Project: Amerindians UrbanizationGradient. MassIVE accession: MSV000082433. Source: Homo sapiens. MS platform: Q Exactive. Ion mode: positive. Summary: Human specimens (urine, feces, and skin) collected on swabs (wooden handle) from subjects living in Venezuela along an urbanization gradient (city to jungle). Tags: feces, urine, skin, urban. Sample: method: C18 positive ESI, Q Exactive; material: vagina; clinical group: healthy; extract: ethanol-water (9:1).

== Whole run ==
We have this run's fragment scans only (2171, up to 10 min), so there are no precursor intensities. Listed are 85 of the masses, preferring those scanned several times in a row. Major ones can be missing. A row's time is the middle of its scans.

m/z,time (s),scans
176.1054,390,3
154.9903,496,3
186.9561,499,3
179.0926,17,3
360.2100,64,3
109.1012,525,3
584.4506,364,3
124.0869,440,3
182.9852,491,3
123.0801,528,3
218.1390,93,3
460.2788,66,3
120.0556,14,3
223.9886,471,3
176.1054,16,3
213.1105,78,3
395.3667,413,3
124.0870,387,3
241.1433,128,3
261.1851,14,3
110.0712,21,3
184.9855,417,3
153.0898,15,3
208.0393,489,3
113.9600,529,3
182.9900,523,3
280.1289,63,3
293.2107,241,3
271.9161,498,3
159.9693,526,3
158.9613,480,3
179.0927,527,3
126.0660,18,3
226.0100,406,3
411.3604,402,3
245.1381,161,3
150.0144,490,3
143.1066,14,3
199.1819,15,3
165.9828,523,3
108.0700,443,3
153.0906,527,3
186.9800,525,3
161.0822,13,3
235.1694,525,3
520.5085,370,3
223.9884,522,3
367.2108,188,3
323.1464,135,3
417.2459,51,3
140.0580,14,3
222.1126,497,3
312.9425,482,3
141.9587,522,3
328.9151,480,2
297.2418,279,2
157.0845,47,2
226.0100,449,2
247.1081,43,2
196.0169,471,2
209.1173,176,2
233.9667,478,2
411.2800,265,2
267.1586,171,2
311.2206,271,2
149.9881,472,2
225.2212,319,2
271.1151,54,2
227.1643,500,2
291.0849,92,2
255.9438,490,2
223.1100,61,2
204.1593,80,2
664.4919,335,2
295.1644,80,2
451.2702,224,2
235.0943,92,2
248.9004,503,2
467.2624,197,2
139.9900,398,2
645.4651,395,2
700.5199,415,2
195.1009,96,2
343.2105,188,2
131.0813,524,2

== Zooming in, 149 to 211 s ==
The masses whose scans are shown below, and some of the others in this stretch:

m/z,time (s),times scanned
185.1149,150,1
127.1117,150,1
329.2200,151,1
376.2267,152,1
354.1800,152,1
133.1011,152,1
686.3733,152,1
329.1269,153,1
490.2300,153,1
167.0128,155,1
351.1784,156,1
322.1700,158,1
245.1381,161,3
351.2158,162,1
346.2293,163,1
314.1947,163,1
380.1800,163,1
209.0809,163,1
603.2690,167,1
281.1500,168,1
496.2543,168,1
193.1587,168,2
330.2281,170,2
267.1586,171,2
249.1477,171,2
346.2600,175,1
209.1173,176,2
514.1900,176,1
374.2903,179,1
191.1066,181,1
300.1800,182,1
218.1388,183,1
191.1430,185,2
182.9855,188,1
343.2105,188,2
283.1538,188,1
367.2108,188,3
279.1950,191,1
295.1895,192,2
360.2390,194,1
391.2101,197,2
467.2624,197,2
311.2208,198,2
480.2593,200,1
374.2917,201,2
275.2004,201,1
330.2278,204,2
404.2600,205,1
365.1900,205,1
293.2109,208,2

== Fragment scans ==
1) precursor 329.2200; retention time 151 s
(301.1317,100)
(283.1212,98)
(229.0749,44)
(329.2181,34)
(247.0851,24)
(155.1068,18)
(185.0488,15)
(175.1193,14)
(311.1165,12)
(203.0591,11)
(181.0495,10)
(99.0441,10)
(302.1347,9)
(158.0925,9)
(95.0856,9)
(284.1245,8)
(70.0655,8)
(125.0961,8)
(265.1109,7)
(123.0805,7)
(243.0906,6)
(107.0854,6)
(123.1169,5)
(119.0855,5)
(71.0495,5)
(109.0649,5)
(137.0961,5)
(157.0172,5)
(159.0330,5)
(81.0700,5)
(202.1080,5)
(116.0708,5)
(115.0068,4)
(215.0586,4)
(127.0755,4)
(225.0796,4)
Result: Best ion formula, uncertain: C15H29N4O4+. This scan alone may not settle the call. Some main peaks are unassigned, so the spectrum may be mixed.

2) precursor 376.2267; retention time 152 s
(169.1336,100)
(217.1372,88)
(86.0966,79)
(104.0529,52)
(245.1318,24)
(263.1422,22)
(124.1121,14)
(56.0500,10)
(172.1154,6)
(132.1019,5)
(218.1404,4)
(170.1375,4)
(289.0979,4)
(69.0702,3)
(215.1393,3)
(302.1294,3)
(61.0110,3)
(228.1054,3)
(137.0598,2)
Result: Tentatively Met-Leu-Leu, CSCCC(N)C(=O)NC(CC(C)C)C(=O)NC(CC(C)C)C(=O)O or a related isomer (C17H33N3O4S, [M+H]+).
Assigned peaks:
  263.1422 C11H23N2O3S+ loss of C6H11NO
  245.1318 C11H21N2O2S+ loss of C6H13NO2
  217.1372 C10H21N2OS+ loss of C7H13NO3
  172.1154 C9H18NS+
  169.1336 C9H17N2O+
  132.1019 C6H14NO2+
  124.1121 C8H14N+
  104.0529 C4H10NS+
  86.0966 C5H12N+
  56.0500 C3H6N+

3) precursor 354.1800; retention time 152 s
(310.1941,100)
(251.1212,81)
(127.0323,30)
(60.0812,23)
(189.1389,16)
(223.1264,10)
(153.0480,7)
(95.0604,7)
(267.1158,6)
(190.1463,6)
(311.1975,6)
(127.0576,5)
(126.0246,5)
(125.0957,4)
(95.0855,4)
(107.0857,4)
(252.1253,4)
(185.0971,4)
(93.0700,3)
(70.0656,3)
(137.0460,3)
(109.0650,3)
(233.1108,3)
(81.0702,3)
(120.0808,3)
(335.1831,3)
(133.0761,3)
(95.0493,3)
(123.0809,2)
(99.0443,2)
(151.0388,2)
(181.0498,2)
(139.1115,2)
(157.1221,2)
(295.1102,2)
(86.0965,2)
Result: Low-mass fragments fit 95.0604 C5H7N2+, 60.0812 C3H10N+.

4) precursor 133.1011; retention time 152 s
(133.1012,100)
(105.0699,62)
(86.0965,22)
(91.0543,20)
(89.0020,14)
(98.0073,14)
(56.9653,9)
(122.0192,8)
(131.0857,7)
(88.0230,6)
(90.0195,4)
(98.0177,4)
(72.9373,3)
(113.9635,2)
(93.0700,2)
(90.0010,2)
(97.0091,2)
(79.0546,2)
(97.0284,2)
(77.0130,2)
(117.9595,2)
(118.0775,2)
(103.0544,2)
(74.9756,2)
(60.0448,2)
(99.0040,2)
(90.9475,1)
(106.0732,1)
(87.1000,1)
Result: Neutral losses: C2H4 to 105.0699, C3H6 to 91.0543. Low-mass fragments fit 131.0857 C10H11+, 105.0699 C8H9+, 91.0543 C7H7+. Possible markers: 91.0543 (benzyl or tropylium).

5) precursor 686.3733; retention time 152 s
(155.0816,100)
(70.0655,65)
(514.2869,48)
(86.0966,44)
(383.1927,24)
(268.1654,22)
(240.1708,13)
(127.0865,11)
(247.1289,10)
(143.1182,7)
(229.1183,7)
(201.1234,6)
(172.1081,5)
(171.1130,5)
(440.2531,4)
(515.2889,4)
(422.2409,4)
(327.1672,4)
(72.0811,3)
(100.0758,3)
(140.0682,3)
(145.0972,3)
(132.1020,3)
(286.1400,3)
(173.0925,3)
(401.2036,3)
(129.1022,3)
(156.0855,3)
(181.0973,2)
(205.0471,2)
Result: Low-mass fragments fit 143.1182 C7H15N2O+, 86.0966 C5H12N+, 70.0655 C4H8N+. Possible markers: 86.0966 (leucine or isoleucine immonium), 70.0655 (proline immonium).

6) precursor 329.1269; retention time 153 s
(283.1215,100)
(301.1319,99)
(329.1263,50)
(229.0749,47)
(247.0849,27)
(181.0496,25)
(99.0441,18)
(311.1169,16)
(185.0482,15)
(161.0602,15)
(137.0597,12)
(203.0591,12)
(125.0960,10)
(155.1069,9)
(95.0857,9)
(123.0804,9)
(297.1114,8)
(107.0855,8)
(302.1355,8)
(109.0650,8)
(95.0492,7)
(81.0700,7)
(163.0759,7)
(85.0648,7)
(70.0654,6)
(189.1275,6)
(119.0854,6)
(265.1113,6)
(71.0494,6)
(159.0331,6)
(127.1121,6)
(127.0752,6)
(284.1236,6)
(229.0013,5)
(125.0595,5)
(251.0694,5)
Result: Neutral losses: H2O to 311.1169, CO to 301.1319, CH2O2 to 283.1215. Low-mass fragments fit 127.1121 C8H15O+, 119.0854 C9H11+, 107.0855 C8H11+, 95.0857 C7H11+, 81.0700 C6H9+, 71.0494 C4H7O+, 70.0654 C4H8N+. Tentative formulas, best first: C12H27O6P2+ 0.44.

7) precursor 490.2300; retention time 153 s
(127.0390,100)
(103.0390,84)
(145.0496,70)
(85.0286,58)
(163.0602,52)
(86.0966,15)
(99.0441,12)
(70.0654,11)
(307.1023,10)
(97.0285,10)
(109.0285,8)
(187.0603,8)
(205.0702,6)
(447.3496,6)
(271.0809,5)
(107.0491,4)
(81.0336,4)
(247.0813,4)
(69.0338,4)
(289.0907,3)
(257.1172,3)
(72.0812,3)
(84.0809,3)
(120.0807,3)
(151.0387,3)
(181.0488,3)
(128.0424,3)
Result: Tentatively CC(CCc1ccc(O)cc1)OC1OC(COC(=O)CC(C)(O)CC(=O)O)C(O)C(O)C1O or a related isomer (C22H32O11, [M+NH4]+).
Assigned peaks:
  307.1023 C12H19O9+ loss of C10H17NO2
  271.0809 C12H15O7+
  205.0702 C8H13O6+
  187.0603 C8H11O5+
  163.0602 C6H11O5+
  145.0496 C6H9O4+
  127.0390 C6H7O3+
  109.0285 C6H5O2+
  107.0491 C7H7O+
  103.0390 C4H7O3+
  99.0441 C5H7O2+
  97.0285 C5H5O2+
  85.0286 C4H5O2+
Candidates for C22H32O11 [M+NH4]+, with the chance of each:
  CC(CCc1ccc(O)cc1)OC1OC(COC(=O)CC(C)(O)CC(=O)O)C(O)C(O)C1O 0.24
  none of these 0.76

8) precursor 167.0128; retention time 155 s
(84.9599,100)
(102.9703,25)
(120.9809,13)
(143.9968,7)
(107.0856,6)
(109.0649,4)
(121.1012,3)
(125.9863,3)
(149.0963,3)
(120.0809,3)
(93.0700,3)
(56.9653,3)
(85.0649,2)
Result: Likely inorganic or metal-containing ion.

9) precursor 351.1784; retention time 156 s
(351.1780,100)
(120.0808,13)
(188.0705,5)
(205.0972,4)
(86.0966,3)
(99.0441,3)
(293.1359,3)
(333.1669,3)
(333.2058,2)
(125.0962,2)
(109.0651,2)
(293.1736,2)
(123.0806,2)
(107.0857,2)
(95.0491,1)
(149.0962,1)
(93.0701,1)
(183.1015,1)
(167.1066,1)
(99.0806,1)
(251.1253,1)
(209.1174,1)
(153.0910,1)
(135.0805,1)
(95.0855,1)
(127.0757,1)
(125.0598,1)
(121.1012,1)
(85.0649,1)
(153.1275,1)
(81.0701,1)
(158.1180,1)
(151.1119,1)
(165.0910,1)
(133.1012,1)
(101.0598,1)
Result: Neutral losses: H2O to 333.1669. Low-mass fragments fit 158.1180 C8H16NO2+, 127.0757 C7H11O2+, 120.0808 C8H10N+, 109.0651 C7H9O+, 107.0857 C8H11+, 95.0855 C7H11+, 93.0701 C7H9+, 86.0966 C5H12N+, 81.0701 C6H9+. Possible markers: 120.0808 (phenylalanine immonium), 86.0966 (leucine or isoleucine immonium).

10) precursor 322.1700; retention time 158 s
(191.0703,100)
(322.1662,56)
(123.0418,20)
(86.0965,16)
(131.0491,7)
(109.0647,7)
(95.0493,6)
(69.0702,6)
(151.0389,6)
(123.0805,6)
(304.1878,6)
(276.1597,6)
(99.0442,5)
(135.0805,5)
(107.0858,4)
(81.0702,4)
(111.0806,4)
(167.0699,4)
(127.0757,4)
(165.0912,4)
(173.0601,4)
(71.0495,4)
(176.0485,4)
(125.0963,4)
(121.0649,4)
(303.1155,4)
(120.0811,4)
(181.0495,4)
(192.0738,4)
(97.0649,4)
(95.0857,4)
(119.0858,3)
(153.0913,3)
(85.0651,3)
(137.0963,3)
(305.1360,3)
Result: Low-mass fragments fit 86.0965 C5H12N+, 69.0702 C5H9+. Possible markers: 86.0965 (leucine or isoleucine immonium).

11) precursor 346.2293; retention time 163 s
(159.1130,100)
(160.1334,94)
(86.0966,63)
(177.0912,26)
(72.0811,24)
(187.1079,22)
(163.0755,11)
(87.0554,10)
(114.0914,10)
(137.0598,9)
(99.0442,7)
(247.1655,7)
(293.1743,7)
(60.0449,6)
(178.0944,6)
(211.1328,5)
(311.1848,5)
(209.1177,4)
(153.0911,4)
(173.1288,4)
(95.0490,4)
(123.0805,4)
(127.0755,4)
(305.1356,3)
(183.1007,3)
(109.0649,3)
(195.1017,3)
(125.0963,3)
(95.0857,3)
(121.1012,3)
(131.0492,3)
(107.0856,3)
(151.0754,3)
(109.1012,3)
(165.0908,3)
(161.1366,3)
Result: Low-mass fragments fit 87.0554 C3H7N2O+, 86.0966 C5H12N+, 72.0811 C4H10N+, 60.0449 C2H6NO+. Possible markers: 86.0966 (leucine or isoleucine immonium).

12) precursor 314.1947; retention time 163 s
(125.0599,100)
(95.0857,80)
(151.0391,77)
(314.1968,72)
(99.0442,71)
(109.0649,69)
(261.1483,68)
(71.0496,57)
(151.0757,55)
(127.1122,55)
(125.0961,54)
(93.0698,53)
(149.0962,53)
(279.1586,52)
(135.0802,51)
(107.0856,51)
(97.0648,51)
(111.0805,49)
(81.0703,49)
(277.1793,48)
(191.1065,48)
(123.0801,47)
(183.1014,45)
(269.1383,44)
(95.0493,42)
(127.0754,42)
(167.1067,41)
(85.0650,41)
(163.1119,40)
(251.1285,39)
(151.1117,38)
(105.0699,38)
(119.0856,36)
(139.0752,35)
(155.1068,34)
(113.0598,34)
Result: Ion C16H28NO5+, likely [M+NH4]+ of C16H24O5; structure open.
Assigned peaks:
  314.1968 C16H28NO5+ precursor
  279.1586 C16H23O4+ loss of H2O + NH3
  269.1383 C14H21O5+ loss of C2H7N
  261.1483 C16H21O3+ loss of 2 H2O + NH3
  251.1285 C14H19O4+
  183.1014 C10H15O3+ loss of C6H13NO2
  167.1067 C10H15O2+ loss of C6H13NO3
  163.1119 C11H15O+ loss of C5H13NO4
  155.1068 C9H15O2+ loss of C7H13NO3
  151.1117 C10H15O+ loss of C6H13NO4
  151.0757 C9H11O2+ loss of C7H17NO3
  151.0391 C8H7O3+
  149.0962 C10H13O+ loss of C6H15NO4
  139.0752 C8H11O2+ loss of C8H17NO3
  135.0802 C9H11O+ loss of C7H17NO4
  127.1122 C8H15O+ loss of C8H13NO4
  127.0754 C7H11O2+ loss of C9H17NO3
  125.0599 C7H9O2+ loss of C9H19NO3
  119.0856 C9H11+ loss of C7H17NO5
  113.0598 C6H9O2+
  111.0805 C7H11O+
  109.0649 C7H9O+
  107.0856 C8H11+
  105.0699 C8H9+
  99.0442 C5H7O2+
  97.0648 C6H9O+
  95.0857 C7H11+
  95.0493 C6H7O+
  93.0698 C7H9+
  85.0650 C5H9O+
  81.0703 C6H9+
  71.0496 C4H7O+

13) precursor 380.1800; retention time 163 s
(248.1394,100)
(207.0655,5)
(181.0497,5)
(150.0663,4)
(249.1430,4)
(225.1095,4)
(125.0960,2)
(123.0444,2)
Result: [M+H]+ of C18H25N3O6, probably CCCCCC(=O)Cc1cnc2ccn(C3OC(CO)C(O)C3O)c(=O)n12.
Assigned peaks:
  248.1394 C13H18N3O2+ (piece *n1ccc2ncc(CC(=O)CCCCC)n2c1=O)
  207.0655 C11H11O4+ loss of C7H15N3O2
  181.0497 C9H9O4+ loss of C9H17N3O2
  150.0663 C7H8N3O+
Candidates for C18H25N3O6 [M+H]+, with the chance of each:
  CCCCCC(=O)Cc1cnc2ccn(C3OC(CO)C(O)C3O)c(=O)n12 0.73
  none of these 0.27

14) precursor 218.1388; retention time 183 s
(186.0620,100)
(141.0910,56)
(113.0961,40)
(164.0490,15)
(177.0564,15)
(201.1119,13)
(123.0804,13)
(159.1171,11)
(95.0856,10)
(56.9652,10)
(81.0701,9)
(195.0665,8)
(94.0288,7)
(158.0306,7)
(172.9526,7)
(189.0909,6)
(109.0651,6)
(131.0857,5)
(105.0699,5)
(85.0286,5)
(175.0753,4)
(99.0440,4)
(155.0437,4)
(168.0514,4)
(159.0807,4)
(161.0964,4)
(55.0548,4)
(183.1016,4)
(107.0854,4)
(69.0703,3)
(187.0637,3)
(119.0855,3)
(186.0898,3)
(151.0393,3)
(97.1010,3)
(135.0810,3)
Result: Ion C10H20NO4+, likely [M+NH4]+ of C10H16O4; structure open. Some main peaks are unassigned, so the spectrum may be mixed.

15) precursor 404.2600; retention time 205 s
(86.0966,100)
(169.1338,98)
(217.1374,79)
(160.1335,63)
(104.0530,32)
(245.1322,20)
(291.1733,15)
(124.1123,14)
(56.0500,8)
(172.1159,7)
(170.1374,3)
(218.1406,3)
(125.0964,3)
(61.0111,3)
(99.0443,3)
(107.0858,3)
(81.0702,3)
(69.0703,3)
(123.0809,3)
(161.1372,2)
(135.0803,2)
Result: Low-mass fragments fit 160.1335 C8H18NO2+, 124.1123 C8H14N+, 86.0966 C5H12N+, 56.0500 C3H6N+. Possible markers: 86.0966 (leucine or isoleucine immonium).

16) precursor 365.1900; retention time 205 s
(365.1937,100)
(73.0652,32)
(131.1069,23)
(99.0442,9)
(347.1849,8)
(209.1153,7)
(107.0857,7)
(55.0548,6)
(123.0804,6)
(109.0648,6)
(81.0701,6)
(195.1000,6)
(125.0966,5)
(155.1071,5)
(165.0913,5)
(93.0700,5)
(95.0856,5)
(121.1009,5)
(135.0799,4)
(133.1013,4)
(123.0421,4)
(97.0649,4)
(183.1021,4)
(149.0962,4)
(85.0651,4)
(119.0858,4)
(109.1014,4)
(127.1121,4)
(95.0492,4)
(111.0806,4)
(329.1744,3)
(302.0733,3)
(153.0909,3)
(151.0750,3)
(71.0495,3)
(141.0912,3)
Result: Best ion formula, uncertain: C18H30NaO6+.
Assigned peaks:
  365.1937 C18H30NaO6+ precursor
  347.1849 C18H28NaO5+ loss of H2O
  209.1153 C10H18NaO3+ loss of C8H12O3
  195.1000 C9H16NaO3+ loss of C9H14O3
  183.1021 C10H15O3+ loss of C8H15NaO3
  165.0913 C10H13O2+
  155.1071 C9H15O2+
  153.0909 C9H13O2+
  151.0750 C9H11O2+
  149.0962 C10H13O+
  141.0912 C8H13O2+
  135.0799 C9H11O+
  131.1069 C7H15O2+
  127.1121 C8H15O+
  123.0421 C5H8NaO2+
  119.0858 C9H11+
  111.0806 C7H11O+
  109.1014 C8H13+
  109.0648 C7H9O+
  107.0857 C8H11+
  99.0442 C5H7O2+
  97.0649 C6H9O+
  95.0856 C7H11+
  95.0492 C6H7O+
  93.0700 C7H9+
  85.0651 C5H9O+
  81.0701 C6H9+
  73.0652 C4H9O+
  71.0495 C4H7O+
  55.0548 C4H7+

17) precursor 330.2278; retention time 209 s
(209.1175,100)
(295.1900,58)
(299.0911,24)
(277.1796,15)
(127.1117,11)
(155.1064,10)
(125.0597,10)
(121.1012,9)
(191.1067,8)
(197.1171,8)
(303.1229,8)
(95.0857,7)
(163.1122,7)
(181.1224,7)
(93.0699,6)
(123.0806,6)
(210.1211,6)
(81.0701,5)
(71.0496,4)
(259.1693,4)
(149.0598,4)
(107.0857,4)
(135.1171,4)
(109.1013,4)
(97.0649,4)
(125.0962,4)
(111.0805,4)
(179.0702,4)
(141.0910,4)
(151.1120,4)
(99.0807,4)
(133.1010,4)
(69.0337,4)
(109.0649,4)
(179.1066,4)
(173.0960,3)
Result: Ion C17H32NO5+, likely [M+NH4]+ of C17H28O5; structure open. Some main peaks are unassigned, so the spectrum may be mixed.

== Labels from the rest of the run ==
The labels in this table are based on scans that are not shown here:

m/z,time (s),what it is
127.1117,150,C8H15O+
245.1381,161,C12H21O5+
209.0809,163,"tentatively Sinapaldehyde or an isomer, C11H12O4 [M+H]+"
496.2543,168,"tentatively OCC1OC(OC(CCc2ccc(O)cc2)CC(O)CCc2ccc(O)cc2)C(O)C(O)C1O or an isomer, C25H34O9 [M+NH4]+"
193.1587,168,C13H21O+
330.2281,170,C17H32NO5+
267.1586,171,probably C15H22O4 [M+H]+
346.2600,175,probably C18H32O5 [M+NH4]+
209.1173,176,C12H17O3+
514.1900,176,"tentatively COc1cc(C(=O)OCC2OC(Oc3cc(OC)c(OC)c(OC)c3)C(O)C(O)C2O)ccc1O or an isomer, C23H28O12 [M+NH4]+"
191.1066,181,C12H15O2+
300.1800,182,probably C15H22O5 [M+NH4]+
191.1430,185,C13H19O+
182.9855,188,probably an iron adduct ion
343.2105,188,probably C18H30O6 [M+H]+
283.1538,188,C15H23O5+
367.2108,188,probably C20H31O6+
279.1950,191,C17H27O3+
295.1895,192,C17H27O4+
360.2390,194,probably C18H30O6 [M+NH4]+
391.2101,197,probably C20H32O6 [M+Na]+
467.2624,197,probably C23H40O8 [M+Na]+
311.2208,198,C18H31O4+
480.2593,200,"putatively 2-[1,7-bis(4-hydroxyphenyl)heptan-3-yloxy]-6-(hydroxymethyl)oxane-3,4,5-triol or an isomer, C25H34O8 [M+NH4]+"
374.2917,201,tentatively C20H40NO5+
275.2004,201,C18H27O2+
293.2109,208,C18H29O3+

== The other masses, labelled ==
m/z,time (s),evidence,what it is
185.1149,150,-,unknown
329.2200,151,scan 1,tentatively C15H29N4O4+ (the spectrum may be mixed)
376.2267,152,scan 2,"tentatively Met-Leu-Leu or an isomer, C17H33N3O4S [M+H]+"
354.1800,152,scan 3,unknown
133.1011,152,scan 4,unknown
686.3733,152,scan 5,unknown
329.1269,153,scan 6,unknown
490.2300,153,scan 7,"tentatively CC(CCc1ccc(O)cc1)OC1OC(COC(=O)CC(C)(O)CC(=O)O)C(O)C(O)C1O or an isomer, C22H32O11 [M+NH4]+"
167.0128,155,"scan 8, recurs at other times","probably an inorganic or metal-containing ion (perhaps background, or a peak's tail)"
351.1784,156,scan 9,unknown
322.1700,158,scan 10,unknown
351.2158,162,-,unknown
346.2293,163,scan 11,unknown
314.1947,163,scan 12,probably C16H24O5 [M+NH4]+
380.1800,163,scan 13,"likely CCCCCC(=O)Cc1cnc2ccn(C3OC(CO)C(O)C3O)c(=O)n12, C18H25N3O6 [M+H]+"
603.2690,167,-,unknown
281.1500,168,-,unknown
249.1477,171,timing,probably [M+H-H2O]+ of the molecule that gives 267.1586 (C15H22O4)
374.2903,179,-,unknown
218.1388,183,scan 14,probably C10H16O4 [M+NH4]+ (the spectrum may be mixed)
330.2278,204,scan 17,probably C17H28O5 [M+NH4]+ (the spectrum may be mixed)
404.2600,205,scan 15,unknown
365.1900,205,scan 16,tentatively C18H30NaO6+

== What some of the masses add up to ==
- At 171 s, 2 masses probably come from one molecule, C15H22O4: 267.1586 [M+H]+ and 249.1477 [M+H-H2O]+.